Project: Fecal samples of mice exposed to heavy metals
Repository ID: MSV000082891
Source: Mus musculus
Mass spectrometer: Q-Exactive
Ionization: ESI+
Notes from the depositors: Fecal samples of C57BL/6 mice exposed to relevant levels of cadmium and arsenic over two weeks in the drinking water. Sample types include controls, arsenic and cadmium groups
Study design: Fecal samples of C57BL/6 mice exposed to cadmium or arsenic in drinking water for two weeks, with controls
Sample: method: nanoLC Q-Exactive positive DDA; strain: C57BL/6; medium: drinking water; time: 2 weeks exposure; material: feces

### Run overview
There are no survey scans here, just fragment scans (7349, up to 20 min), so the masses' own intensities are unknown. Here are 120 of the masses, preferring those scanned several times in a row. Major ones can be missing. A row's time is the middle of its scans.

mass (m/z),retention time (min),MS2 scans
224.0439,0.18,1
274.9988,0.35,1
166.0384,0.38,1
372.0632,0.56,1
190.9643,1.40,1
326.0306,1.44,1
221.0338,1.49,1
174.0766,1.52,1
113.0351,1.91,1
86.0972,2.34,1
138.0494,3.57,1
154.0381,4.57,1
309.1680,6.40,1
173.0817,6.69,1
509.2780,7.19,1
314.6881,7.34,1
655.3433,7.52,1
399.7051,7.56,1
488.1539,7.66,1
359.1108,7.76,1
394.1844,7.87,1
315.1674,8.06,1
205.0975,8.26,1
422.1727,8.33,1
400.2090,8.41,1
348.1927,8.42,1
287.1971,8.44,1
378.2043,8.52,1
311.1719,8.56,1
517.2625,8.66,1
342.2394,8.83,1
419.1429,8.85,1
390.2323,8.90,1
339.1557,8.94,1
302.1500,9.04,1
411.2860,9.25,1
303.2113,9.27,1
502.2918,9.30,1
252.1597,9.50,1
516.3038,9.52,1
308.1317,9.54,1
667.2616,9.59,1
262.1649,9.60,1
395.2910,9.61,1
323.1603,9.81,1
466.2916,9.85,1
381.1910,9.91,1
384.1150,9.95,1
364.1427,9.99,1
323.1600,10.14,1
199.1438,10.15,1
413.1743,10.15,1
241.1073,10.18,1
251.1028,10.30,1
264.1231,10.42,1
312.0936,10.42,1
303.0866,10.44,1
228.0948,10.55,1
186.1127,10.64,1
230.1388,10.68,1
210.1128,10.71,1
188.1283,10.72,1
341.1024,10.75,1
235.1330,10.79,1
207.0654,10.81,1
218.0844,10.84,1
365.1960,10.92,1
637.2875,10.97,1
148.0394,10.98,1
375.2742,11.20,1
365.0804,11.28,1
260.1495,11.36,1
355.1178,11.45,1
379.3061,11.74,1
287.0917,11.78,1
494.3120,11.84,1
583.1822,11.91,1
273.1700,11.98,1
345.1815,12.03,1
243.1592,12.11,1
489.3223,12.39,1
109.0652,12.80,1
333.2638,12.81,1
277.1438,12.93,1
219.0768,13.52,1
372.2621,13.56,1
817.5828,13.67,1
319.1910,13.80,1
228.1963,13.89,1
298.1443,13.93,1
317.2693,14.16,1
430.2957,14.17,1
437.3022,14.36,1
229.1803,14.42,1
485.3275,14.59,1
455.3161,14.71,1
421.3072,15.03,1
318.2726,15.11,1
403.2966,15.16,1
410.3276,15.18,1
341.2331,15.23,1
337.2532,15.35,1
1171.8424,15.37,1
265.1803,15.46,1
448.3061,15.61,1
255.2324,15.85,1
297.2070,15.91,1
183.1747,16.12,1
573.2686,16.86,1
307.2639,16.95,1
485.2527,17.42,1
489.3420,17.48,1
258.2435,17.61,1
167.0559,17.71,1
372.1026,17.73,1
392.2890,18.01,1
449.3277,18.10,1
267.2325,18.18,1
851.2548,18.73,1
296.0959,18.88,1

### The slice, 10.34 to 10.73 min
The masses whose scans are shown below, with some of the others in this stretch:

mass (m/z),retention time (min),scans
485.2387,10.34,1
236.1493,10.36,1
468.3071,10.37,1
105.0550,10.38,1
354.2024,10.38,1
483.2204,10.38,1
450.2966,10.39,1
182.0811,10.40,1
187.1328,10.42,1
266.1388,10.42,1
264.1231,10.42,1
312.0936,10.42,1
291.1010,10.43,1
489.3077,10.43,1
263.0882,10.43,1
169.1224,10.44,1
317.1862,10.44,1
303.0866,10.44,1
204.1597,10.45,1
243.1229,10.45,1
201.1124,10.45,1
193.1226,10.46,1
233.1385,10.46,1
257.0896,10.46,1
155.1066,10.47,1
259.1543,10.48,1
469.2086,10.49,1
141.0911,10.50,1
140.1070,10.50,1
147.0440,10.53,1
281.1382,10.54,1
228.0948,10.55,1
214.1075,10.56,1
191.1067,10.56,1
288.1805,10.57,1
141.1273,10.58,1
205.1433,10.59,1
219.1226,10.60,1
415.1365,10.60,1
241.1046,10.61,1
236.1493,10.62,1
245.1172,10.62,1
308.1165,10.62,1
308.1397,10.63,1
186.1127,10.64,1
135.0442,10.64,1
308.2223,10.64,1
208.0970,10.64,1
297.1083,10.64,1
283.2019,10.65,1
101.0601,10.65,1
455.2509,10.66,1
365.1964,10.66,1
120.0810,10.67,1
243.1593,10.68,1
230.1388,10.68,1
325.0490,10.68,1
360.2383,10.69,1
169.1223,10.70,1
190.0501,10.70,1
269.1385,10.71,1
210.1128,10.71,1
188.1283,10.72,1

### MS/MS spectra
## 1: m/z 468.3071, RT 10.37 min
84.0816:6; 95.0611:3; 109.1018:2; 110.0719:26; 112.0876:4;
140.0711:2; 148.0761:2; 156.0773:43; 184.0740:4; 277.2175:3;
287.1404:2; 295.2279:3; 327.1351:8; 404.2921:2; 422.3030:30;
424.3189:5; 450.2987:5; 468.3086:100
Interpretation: Ion C24H42N3O6+, likely [M+H]+ of C24H41N3O6; structure open. Estimated probability 0.82.
Annotated peaks:
  468.3086 = precursor
  450.2987 = C24H40N3O5+
  424.3189 = C23H42N3O4+
  422.3030 = C23H40N3O4+
  404.2921 = C23H38N3O3+
  295.2279 = C18H31O3+
  277.2175 = C18H29O2+
  156.0773 = C6H10N3O2+
  148.0761 = C9H10NO+
  140.0711 = C7H10NO2+
  112.0876 = C5H10N3+
  110.0719 = C5H8N3+
  109.1018 = C8H13+
  95.0611 = C5H7N2+
  84.0816 = C5H10N+

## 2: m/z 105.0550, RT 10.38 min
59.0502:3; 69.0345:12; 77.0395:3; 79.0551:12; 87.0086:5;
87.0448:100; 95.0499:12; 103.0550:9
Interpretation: Ion C4H9O3+, likely [M+H]+ of C4H8O3; structure open. Estimated probability 0.72.
Annotated peaks:
  87.0448 = C4H7O2+
  69.0345 = C4H5O+

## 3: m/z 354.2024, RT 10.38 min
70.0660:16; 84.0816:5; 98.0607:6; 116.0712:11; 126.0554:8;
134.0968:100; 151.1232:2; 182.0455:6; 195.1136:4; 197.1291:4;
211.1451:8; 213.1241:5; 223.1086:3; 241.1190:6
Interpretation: C17H28N3O5+ fits the precursor's mass; [M+H]+ of C17H27N3O5. Structure not assigned.
Annotated peaks:
  241.1190 = C11H17N2O4+
  213.1241 = C10H17N2O3+
  211.1451 = C11H19N2O2+
  197.1291 = C10H17N2O2+
  195.1136 = C10H15N2O2+
  182.0455 = C8H8NO4+
  134.0968 = C9H12N+
  126.0554 = C6H8NO2+
  116.0712 = C5H10NO2+
  98.0607 = C5H8NO+
  84.0816 = C5H10N+
  70.0660 = C4H8N+

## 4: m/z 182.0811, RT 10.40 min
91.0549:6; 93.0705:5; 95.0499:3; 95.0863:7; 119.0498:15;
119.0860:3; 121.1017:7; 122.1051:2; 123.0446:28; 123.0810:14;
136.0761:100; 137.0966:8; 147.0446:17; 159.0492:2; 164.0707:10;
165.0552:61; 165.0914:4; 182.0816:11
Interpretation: Formula C9H11NO3, ion [M+H]+. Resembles Tyrosine (NC(Cc1ccc(O)cc1)C(=O)O) but not peak for peak; possibly an isomer.
Annotated peaks:
  182.0816 = precursor
  165.0552 = C9H9O3+
  147.0446 = C9H7O2+
  136.0761 = C8H10NO+
  123.0446 = C7H7O2+
  119.0498 = C8H7O+
  95.0499 = C6H7O+
  91.0549 = C7H7+

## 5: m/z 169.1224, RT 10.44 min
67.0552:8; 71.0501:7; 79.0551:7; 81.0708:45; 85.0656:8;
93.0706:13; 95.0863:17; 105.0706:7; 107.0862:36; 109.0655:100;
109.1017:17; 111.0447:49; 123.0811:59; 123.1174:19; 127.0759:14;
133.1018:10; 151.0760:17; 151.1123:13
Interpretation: The ion is C10H17O2+. Estimated probability 1.00.
Annotated peaks:
  151.1123 = C10H15O+
  133.1018 = C10H13+
  127.0759 = C7H11O2+
  123.1174 = C9H15+
  123.0811 = C8H11O+
  111.0447 = C6H7O2+
  109.1017 = C8H13+
  109.0655 = C7H9O+
  107.0862 = C8H11+
  105.0706 = C8H9+
  95.0863 = C7H11+
  93.0706 = C7H9+
  85.0656 = C5H9O+
  81.0708 = C6H9+
  79.0551 = C6H7+
  71.0501 = C4H7O+
  67.0552 = C5H7+

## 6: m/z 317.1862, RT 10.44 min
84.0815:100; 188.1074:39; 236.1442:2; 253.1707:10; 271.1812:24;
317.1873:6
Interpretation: Level 4: C18H24N2O3 | [M+H]+.
Annotated peaks:
  317.1873 = precursor
  271.1812 = C17H23N2O+
  253.1707 = C17H21N2+
  188.1074 = C12H14NO+
  84.0815 = C5H10N+

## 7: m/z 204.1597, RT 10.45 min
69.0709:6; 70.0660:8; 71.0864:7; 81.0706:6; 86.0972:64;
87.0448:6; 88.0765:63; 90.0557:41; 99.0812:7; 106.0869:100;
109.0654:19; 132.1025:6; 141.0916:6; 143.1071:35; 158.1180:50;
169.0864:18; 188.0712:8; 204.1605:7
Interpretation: The ion is C10H22NO3+. Estimated probability 1.00.
Annotated peaks:
  204.1605 = precursor
  158.1180 = C8H16NO2+
  143.1071 = C8H15O2+
  141.0916 = C8H13O2+
  132.1025 = C6H14NO2+
  109.0654 = C7H9O+
  106.0869 = C4H12NO2+
  99.0812 = C6H11O+
  90.0557 = C3H8NO2+
  88.0765 = C4H10NO+
  87.0448 = C4H7O2+
  86.0972 = C5H12N+
  81.0706 = C6H9+
  71.0864 = C5H11+
  70.0660 = C4H8N+
  69.0709 = C5H9+

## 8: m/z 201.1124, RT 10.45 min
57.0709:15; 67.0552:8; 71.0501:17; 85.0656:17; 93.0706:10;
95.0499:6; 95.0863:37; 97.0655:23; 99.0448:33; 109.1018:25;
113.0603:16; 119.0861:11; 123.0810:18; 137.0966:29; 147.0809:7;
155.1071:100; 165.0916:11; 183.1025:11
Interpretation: Ion C10H17O4+, likely [M+H]+ of C10H16O4; structure open. Estimated probability 0.81.
Annotated peaks:
  183.1025 = C10H15O3+
  165.0916 = C10H13O2+
  155.1071 = C9H15O2+
  147.0809 = C10H11O+
  137.0966 = C9H13O+
  123.0810 = C8H11O+
  119.0861 = C9H11+
  113.0603 = C6H9O2+
  109.1018 = C8H13+
  99.0448 = C5H7O2+
  97.0655 = C6H9O+
  95.0863 = C7H11+
  95.0499 = C6H7O+
  93.0706 = C7H9+
  85.0656 = C5H9O+
  71.0501 = C4H7O+
  67.0552 = C5H7+
  57.0709 = C4H9+

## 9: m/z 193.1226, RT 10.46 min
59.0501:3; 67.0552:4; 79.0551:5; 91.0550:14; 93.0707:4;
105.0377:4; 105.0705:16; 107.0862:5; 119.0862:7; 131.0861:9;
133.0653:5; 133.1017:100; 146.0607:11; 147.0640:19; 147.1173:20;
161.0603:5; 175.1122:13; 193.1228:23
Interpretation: The ion is C12H17O2+. Estimated probability 1.00.
Annotated peaks:
  193.1228 = precursor
  175.1122 = C12H15O+
  147.1173 = C11H15+
  133.1017 = C10H13+
  133.0653 = C9H9O+
  131.0861 = C10H11+
  119.0862 = C9H11+
  107.0862 = C8H11+
  105.0705 = C8H9+
  93.0707 = C7H9+
  91.0550 = C7H7+
  79.0551 = C6H7+

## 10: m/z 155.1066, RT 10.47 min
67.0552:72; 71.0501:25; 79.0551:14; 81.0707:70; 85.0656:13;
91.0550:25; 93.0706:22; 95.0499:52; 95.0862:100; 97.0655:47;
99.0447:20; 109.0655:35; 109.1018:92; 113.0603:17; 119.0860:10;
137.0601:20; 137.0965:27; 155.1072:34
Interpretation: The ion is C9H15O2+. Estimated probability 1.00.
Annotated peaks:
  155.1072 = precursor
  137.0965 = C9H13O+
  119.0860 = C9H11+
  113.0603 = C6H9O2+
  109.1018 = C8H13+
  109.0655 = C7H9O+
  99.0447 = C5H7O2+
  97.0655 = C6H9O+
  95.0862 = C7H11+
  95.0499 = C6H7O+
  93.0706 = C7H9+
  91.0550 = C7H7+
  85.0656 = C5H9O+
  81.0707 = C6H9+
  79.0551 = C6H7+
  71.0501 = C4H7O+
  67.0552 = C5H7+

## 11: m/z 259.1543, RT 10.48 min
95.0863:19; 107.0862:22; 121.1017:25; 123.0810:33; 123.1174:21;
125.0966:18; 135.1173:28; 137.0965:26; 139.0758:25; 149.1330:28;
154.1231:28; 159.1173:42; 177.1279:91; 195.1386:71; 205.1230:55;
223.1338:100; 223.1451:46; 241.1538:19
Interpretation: Ion C13H23O5+, likely [M+H]+ of C13H22O5; structure open. Estimated probability 0.97.
Annotated peaks:
  223.1338 = C13H19O3+
  205.1230 = C13H17O2+
  195.1386 = C12H19O2+
  177.1279 = C12H17O+
  159.1173 = C12H15+
  149.1330 = C11H17+
  139.0758 = C8H11O2+
  137.0965 = C9H13O+
  135.1173 = C10H15+
  125.0966 = C8H13O+
  123.1174 = C9H15+
  123.0810 = C8H11O+
  121.1017 = C9H13+
  107.0862 = C8H11+
  95.0863 = C7H11+

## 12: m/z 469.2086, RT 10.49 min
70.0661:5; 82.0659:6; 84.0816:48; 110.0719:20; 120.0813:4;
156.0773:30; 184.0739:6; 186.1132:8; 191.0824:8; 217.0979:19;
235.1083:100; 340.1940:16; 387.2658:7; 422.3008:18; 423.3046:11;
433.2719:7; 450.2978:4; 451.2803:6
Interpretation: The ion is C24H29N4O6+. Estimated probability 0.95.
Annotated peaks:
  340.1940 = C21H26NO3+
  235.1083 = C12H15N2O3+
  217.0979 = C12H13N2O2+
  191.0824 = C10H11N2O2+
  186.1132 = C9H16NO3+
  156.0773 = C6H10N3O2+
  120.0813 = C8H10N+
  110.0719 = C5H8N3+
  84.0816 = C5H10N+
  82.0659 = C5H8N+
  70.0661 = C4H8N+

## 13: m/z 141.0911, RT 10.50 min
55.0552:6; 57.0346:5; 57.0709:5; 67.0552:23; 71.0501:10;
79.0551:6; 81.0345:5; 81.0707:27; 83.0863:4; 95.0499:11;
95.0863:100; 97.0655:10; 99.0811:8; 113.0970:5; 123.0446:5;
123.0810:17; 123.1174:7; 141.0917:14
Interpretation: Ion C8H13O2+, likely [M+H]+ of C8H12O2; structure open. Estimated probability 0.72.
Annotated peaks:
  141.0917 = precursor
  123.0810 = C8H11O+
  113.0970 = C7H13O+
  99.0811 = C6H11O+
  97.0655 = C6H9O+
  95.0863 = C7H11+
  95.0499 = C6H7O+
  83.0863 = C6H11+
  81.0707 = C6H9+
  81.0345 = C5H5O+
  79.0551 = C6H7+
  71.0501 = C4H7O+
  67.0552 = C5H7+
  57.0709 = C4H9+
  57.0346 = C3H5O+
  55.0552 = C4H7+
Structure candidates for C8H14O3 [M+H-H2O]+, most likely first:
  2-Oxooctanoic acid, CCCCCCC(=O)C(=O)O 0.10
  4-keto-n-caprylic acid, CCCCC(=O)CCC(=O)O 0.04
  other 0.86

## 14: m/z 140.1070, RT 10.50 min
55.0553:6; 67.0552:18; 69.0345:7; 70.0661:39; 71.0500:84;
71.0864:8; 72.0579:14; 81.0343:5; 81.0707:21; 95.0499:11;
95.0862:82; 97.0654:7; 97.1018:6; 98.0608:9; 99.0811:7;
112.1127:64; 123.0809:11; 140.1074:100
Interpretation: The ion is C8H14NO+. Estimated probability 0.99.
Annotated peaks:
  140.1074 = precursor
  123.0809 = C8H11O+
  112.1127 = C7H14N+
  99.0811 = C6H11O+
  98.0608 = C5H8NO+
  97.1018 = C7H13+
  97.0654 = C6H9O+
  95.0862 = C7H11+
  95.0499 = C6H7O+
  81.0707 = C6H9+
  81.0343 = C5H5O+
  71.0864 = C5H11+
  71.0500 = C4H7O+
  70.0661 = C4H8N+
  69.0345 = C4H5O+
  67.0552 = C5H7+
  55.0553 = C4H7+

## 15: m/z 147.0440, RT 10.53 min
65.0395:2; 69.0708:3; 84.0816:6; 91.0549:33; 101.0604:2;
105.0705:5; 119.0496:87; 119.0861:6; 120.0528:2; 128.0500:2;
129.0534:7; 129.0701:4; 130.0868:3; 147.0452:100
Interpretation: The ion is C9H7O2+. Estimated probability 1.00.
Annotated peaks:
  147.0452 = precursor
  119.0496 = C8H7O+
  91.0549 = C7H7+

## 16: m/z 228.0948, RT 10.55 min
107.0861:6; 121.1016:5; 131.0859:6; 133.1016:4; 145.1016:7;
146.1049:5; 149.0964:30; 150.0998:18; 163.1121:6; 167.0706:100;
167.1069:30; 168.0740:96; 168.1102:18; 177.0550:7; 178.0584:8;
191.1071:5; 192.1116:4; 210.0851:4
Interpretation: Ion C11H15O5+, likely [M+H]+ of C11H14O5; structure open. The selected precursor is its M+1 isotope peak. Estimated probability 0.87.

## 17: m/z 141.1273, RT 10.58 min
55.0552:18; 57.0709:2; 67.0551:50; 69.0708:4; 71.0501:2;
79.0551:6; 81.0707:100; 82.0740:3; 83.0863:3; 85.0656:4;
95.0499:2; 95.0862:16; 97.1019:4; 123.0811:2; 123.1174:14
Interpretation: The ion is C9H17O+. Estimated probability 1.00. Likely class: Organooxygen compounds. May be an in-source fragment.
Annotated peaks:
  123.1174 = C9H15+
  95.0862 = C7H11+
  81.0707 = C6H9+
  79.0551 = C6H7+
  67.0551 = C5H7+
  55.0552 = C4H7+

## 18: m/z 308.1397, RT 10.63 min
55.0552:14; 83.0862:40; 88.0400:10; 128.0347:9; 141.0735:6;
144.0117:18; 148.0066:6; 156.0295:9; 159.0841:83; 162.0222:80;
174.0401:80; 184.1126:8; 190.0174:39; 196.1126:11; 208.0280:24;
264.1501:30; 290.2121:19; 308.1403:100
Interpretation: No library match. No formula scored well. Neutral losses: CO2 to 264.1501. Fragments with one fitting formula: 88.0400 C3H6NO2+, 83.0862 C6H11+, 55.0552 C4H7+.

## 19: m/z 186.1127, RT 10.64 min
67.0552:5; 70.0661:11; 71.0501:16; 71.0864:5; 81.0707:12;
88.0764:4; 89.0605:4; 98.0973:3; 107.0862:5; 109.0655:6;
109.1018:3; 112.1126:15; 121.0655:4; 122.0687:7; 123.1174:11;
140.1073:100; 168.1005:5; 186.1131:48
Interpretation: The ion is C9H16NO3+. Estimated probability 1.00.
Annotated peaks:
  186.1131 = precursor
  140.1073 = C8H14NO+
  121.0655 = C8H9O+
  112.1126 = C7H14N+
  109.0655 = C7H9O+
  107.0862 = C8H11+
  88.0764 = C4H10NO+
  81.0707 = C6H9+
  71.0864 = C5H11+
  71.0501 = C4H7O+
  70.0661 = C4H8N+
  67.0552 = C5H7+

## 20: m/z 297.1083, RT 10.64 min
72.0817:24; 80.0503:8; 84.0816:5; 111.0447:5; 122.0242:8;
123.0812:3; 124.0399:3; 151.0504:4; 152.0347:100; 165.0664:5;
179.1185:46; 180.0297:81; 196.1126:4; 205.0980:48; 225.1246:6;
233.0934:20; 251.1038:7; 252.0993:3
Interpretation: Ion C13H17N2O6+, likely [M+H]+ of C13H16N2O6; structure open. Estimated probability 0.99.
Annotated peaks:
  251.1038 = C12H15N2O4+
  233.0934 = C12H13N2O3+
  225.1246 = C11H17N2O3+
  205.0980 = C11H13N2O2+
  180.0297 = C8H6NO4+
  179.1185 = C10H15N2O+
  165.0664 = C8H9N2O2+
  152.0347 = C7H6NO3+
  122.0242 = C6H4NO2+
  111.0447 = C6H7O2+
  84.0816 = C5H10N+
  80.0503 = C5H6N+
  72.0817 = C4H10N+

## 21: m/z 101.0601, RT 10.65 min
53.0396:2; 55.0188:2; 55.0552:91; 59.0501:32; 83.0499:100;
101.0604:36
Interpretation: Ion C5H9O2+, likely [M+H]+ of C5H8O2; structure open. Estimated probability 0.96.
Annotated peaks:
  101.0604 = precursor
  83.0499 = C5H7O+
  59.0501 = C3H7O+
  55.0552 = C4H7+
Structure candidates for C5H8O2 [M+H]+, most likely first:
  5-valerolactone, O=C1CCCCO1 0.48
  pent-2-enoic acid, CCC=CC(=O)O 0.09
  4-ethyloxetan-2-one, CCC1CC(=O)O1 0.05
  other 0.38

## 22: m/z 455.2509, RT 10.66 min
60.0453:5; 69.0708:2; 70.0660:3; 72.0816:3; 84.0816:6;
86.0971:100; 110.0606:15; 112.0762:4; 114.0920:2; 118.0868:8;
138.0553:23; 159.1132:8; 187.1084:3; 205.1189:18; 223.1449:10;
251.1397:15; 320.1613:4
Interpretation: Ion C21H35N4O7+, likely [M+H]+ of C21H34N4O7; structure open. Estimated probability 0.87.
Annotated peaks:
  251.1397 = C13H19N2O3+
  223.1449 = C12H19N2O2+
  205.1189 = C8H17N2O4+
  159.1132 = C7H15N2O2+
  138.0553 = C7H8NO2+
  118.0868 = C5H12NO2+
  110.0606 = C6H8NO+
  86.0971 = C5H12N+
  84.0816 = C5H10N+
  60.0453 = C2H6NO+

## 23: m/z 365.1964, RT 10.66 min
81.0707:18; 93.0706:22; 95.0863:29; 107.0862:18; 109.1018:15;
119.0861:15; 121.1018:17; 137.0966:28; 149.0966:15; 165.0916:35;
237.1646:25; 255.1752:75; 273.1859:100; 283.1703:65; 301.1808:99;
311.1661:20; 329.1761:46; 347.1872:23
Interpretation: Formula C20H28O6 ([M+H]+), rings plus double bonds: 7. No structure assigned.
Annotated peaks:
  347.1872 = C20H27O5+
  329.1761 = C20H25O4+
  311.1661 = C20H23O3+
  301.1808 = C19H25O3+
  283.1703 = C19H23O2+
  273.1859 = C18H25O2+
  255.1752 = C18H23O+
  237.1646 = C18H21+
  165.0916 = C10H13O2+
  149.0966 = C10H13O+
  137.0966 = C9H13O+
  121.1018 = C9H13+
  119.0861 = C9H11+
  109.1018 = C8H13+
  107.0862 = C8H11+
  95.0863 = C7H11+
  93.0706 = C7H9+
  81.0707 = C6H9+

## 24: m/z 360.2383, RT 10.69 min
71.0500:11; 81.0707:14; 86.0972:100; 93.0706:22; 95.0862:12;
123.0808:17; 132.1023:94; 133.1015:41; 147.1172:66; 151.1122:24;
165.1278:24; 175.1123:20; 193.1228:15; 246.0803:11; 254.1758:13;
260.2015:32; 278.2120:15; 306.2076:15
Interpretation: Ion C18H34NO6+, likely [M+H]+ of C18H33NO6; structure open. Estimated probability 0.95. Likely class: Carboxylic acids and derivatives.
Annotated peaks:
  306.2076 = C18H28NO3+
  278.2120 = C17H28NO2+
  260.2015 = C17H26NO+
  254.1758 = C14H24NO3+
  193.1228 = C12H17O2+
  175.1123 = C12H15O+
  165.1278 = C11H17O+
  151.1122 = C10H15O+
  147.1172 = C11H15+
  133.1015 = C10H13+
  132.1023 = C6H14NO2+
  123.0808 = C8H11O+
  95.0862 = C7H11+
  93.0706 = C7H9+
  86.0972 = C5H12N+
  81.0707 = C6H9+
  71.0500 = C4H7O+

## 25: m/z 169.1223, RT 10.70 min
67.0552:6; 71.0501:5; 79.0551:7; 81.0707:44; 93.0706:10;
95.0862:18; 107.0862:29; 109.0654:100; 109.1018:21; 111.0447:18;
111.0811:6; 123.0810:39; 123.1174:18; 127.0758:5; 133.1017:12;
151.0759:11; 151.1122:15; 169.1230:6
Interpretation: The ion is C10H17O2+. Estimated probability 1.00.
Annotated peaks:
  169.1230 = precursor
  151.1122 = C10H15O+
  133.1017 = C10H13+
  127.0758 = C7H11O2+
  123.1174 = C9H15+
  123.0810 = C8H11O+
  111.0811 = C7H11O+
  111.0447 = C6H7O2+
  109.1018 = C8H13+
  109.0654 = C7H9O+
  107.0862 = C8H11+
  95.0862 = C7H11+
  93.0706 = C7H9+
  81.0707 = C6H9+
  79.0551 = C6H7+
  71.0501 = C4H7O+
  67.0552 = C5H7+

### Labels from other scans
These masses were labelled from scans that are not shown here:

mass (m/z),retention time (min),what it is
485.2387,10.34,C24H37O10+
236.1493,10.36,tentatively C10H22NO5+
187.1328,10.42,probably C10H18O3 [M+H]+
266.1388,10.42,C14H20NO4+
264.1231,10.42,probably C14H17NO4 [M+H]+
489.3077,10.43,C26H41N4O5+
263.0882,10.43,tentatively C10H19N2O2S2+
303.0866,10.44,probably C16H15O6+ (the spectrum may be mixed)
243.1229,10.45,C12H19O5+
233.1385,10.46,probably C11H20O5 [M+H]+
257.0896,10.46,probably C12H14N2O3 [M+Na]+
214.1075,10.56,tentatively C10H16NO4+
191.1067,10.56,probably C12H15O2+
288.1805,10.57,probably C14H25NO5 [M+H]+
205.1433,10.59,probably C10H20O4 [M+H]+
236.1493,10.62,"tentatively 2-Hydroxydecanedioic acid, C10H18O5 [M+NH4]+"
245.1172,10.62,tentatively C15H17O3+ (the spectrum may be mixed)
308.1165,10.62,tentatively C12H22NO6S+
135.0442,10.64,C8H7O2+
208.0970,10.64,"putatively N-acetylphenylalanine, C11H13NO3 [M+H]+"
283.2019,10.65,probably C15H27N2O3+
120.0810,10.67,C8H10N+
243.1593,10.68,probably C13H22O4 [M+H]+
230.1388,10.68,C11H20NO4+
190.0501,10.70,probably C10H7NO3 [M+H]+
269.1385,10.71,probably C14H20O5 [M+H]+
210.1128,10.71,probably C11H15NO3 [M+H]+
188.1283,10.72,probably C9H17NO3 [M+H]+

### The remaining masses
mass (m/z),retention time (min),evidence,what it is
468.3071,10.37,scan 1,probably C24H41N3O6 [M+H]+
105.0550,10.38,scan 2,probably C4H8O3 [M+H]+
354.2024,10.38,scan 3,probably C17H27N3O5 [M+H]+
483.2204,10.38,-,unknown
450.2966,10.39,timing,probably [M+H-H2O]+ of the molecule that gives 468.3071 (C24H41N3O6)
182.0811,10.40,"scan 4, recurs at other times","tentatively Tyrosine or an isomer, C9H11NO3 [M+H]+ (perhaps background, or a peak's tail)"
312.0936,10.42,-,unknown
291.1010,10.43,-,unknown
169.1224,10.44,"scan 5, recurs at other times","C10H17O2+ (perhaps background, or a peak's tail)"
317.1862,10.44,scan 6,probably C18H24N2O3 [M+H]+
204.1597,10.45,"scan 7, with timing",probably [M+NH4]+ of the molecule that gives 187.1328 (C10H18O3)
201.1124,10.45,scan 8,probably C10H16O4 [M+H]+
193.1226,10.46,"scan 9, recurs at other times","C12H17O2+ (perhaps background, or a peak's tail)"
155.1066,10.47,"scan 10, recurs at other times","C9H15O2+ (perhaps background, or a peak's tail)"
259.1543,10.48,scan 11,probably C13H22O5 [M+H]+
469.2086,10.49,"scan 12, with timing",probably [2M+H]+ of the molecule that gives 257.0896 (C12H14N2O3)
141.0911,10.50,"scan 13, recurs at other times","probably C8H12O2 [M+H]+ (perhaps background, or a peak's tail)"
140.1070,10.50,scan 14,C8H14NO+
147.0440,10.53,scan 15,C9H7O2+
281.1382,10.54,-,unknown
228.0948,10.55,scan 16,perhaps an isotope peak of C11H15O5+
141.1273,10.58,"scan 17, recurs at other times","C9H17O+ (perhaps background, or a peak's tail)"
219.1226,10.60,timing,probably [M+H]+ of the molecule that gives 236.1493 (tentatively 2-Hydroxydecanedioic acid)
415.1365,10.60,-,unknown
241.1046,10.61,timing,probably [M+Na]+ of the molecule that gives 236.1493 (tentatively 2-Hydroxydecanedioic acid)
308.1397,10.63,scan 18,unknown
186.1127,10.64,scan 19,C9H16NO3+
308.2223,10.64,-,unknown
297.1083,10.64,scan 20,probably C13H16N2O6 [M+H]+
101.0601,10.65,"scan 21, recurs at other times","probably C5H8O2 [M+H]+ (perhaps background, or a peak's tail)"
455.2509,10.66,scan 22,probably C21H34N4O7 [M+H]+
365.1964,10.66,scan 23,probably C20H28O6 [M+H]+
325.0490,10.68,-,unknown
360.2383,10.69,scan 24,probably C18H33NO6 [M+H]+
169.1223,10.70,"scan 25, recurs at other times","C10H17O2+ (perhaps background, or a peak's tail)"

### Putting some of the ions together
- At 10.37 min, 2 masses probably come from one molecule, C24H41N3O6: 468.3071 [M+H]+ and 450.2966 [M+H-H2O]+.
- At 10.42 min, 2 masses probably come from one molecule, C10H18O3: 187.1328 [M+H]+ and 204.1597 [M+NH4]+.
- At 10.46 min, 2 masses probably come from one molecule, C12H14N2O3: 257.0896 [M+Na]+ and 469.2086 [2M+H]+.
- At 10.62 min, 3 masses probably come from one molecule, tentatively 2-Hydroxydecanedioic acid (C10H18O5): 236.1493 [M+NH4]+, 219.1226 [M+H]+ and 241.1046 [M+Na]+.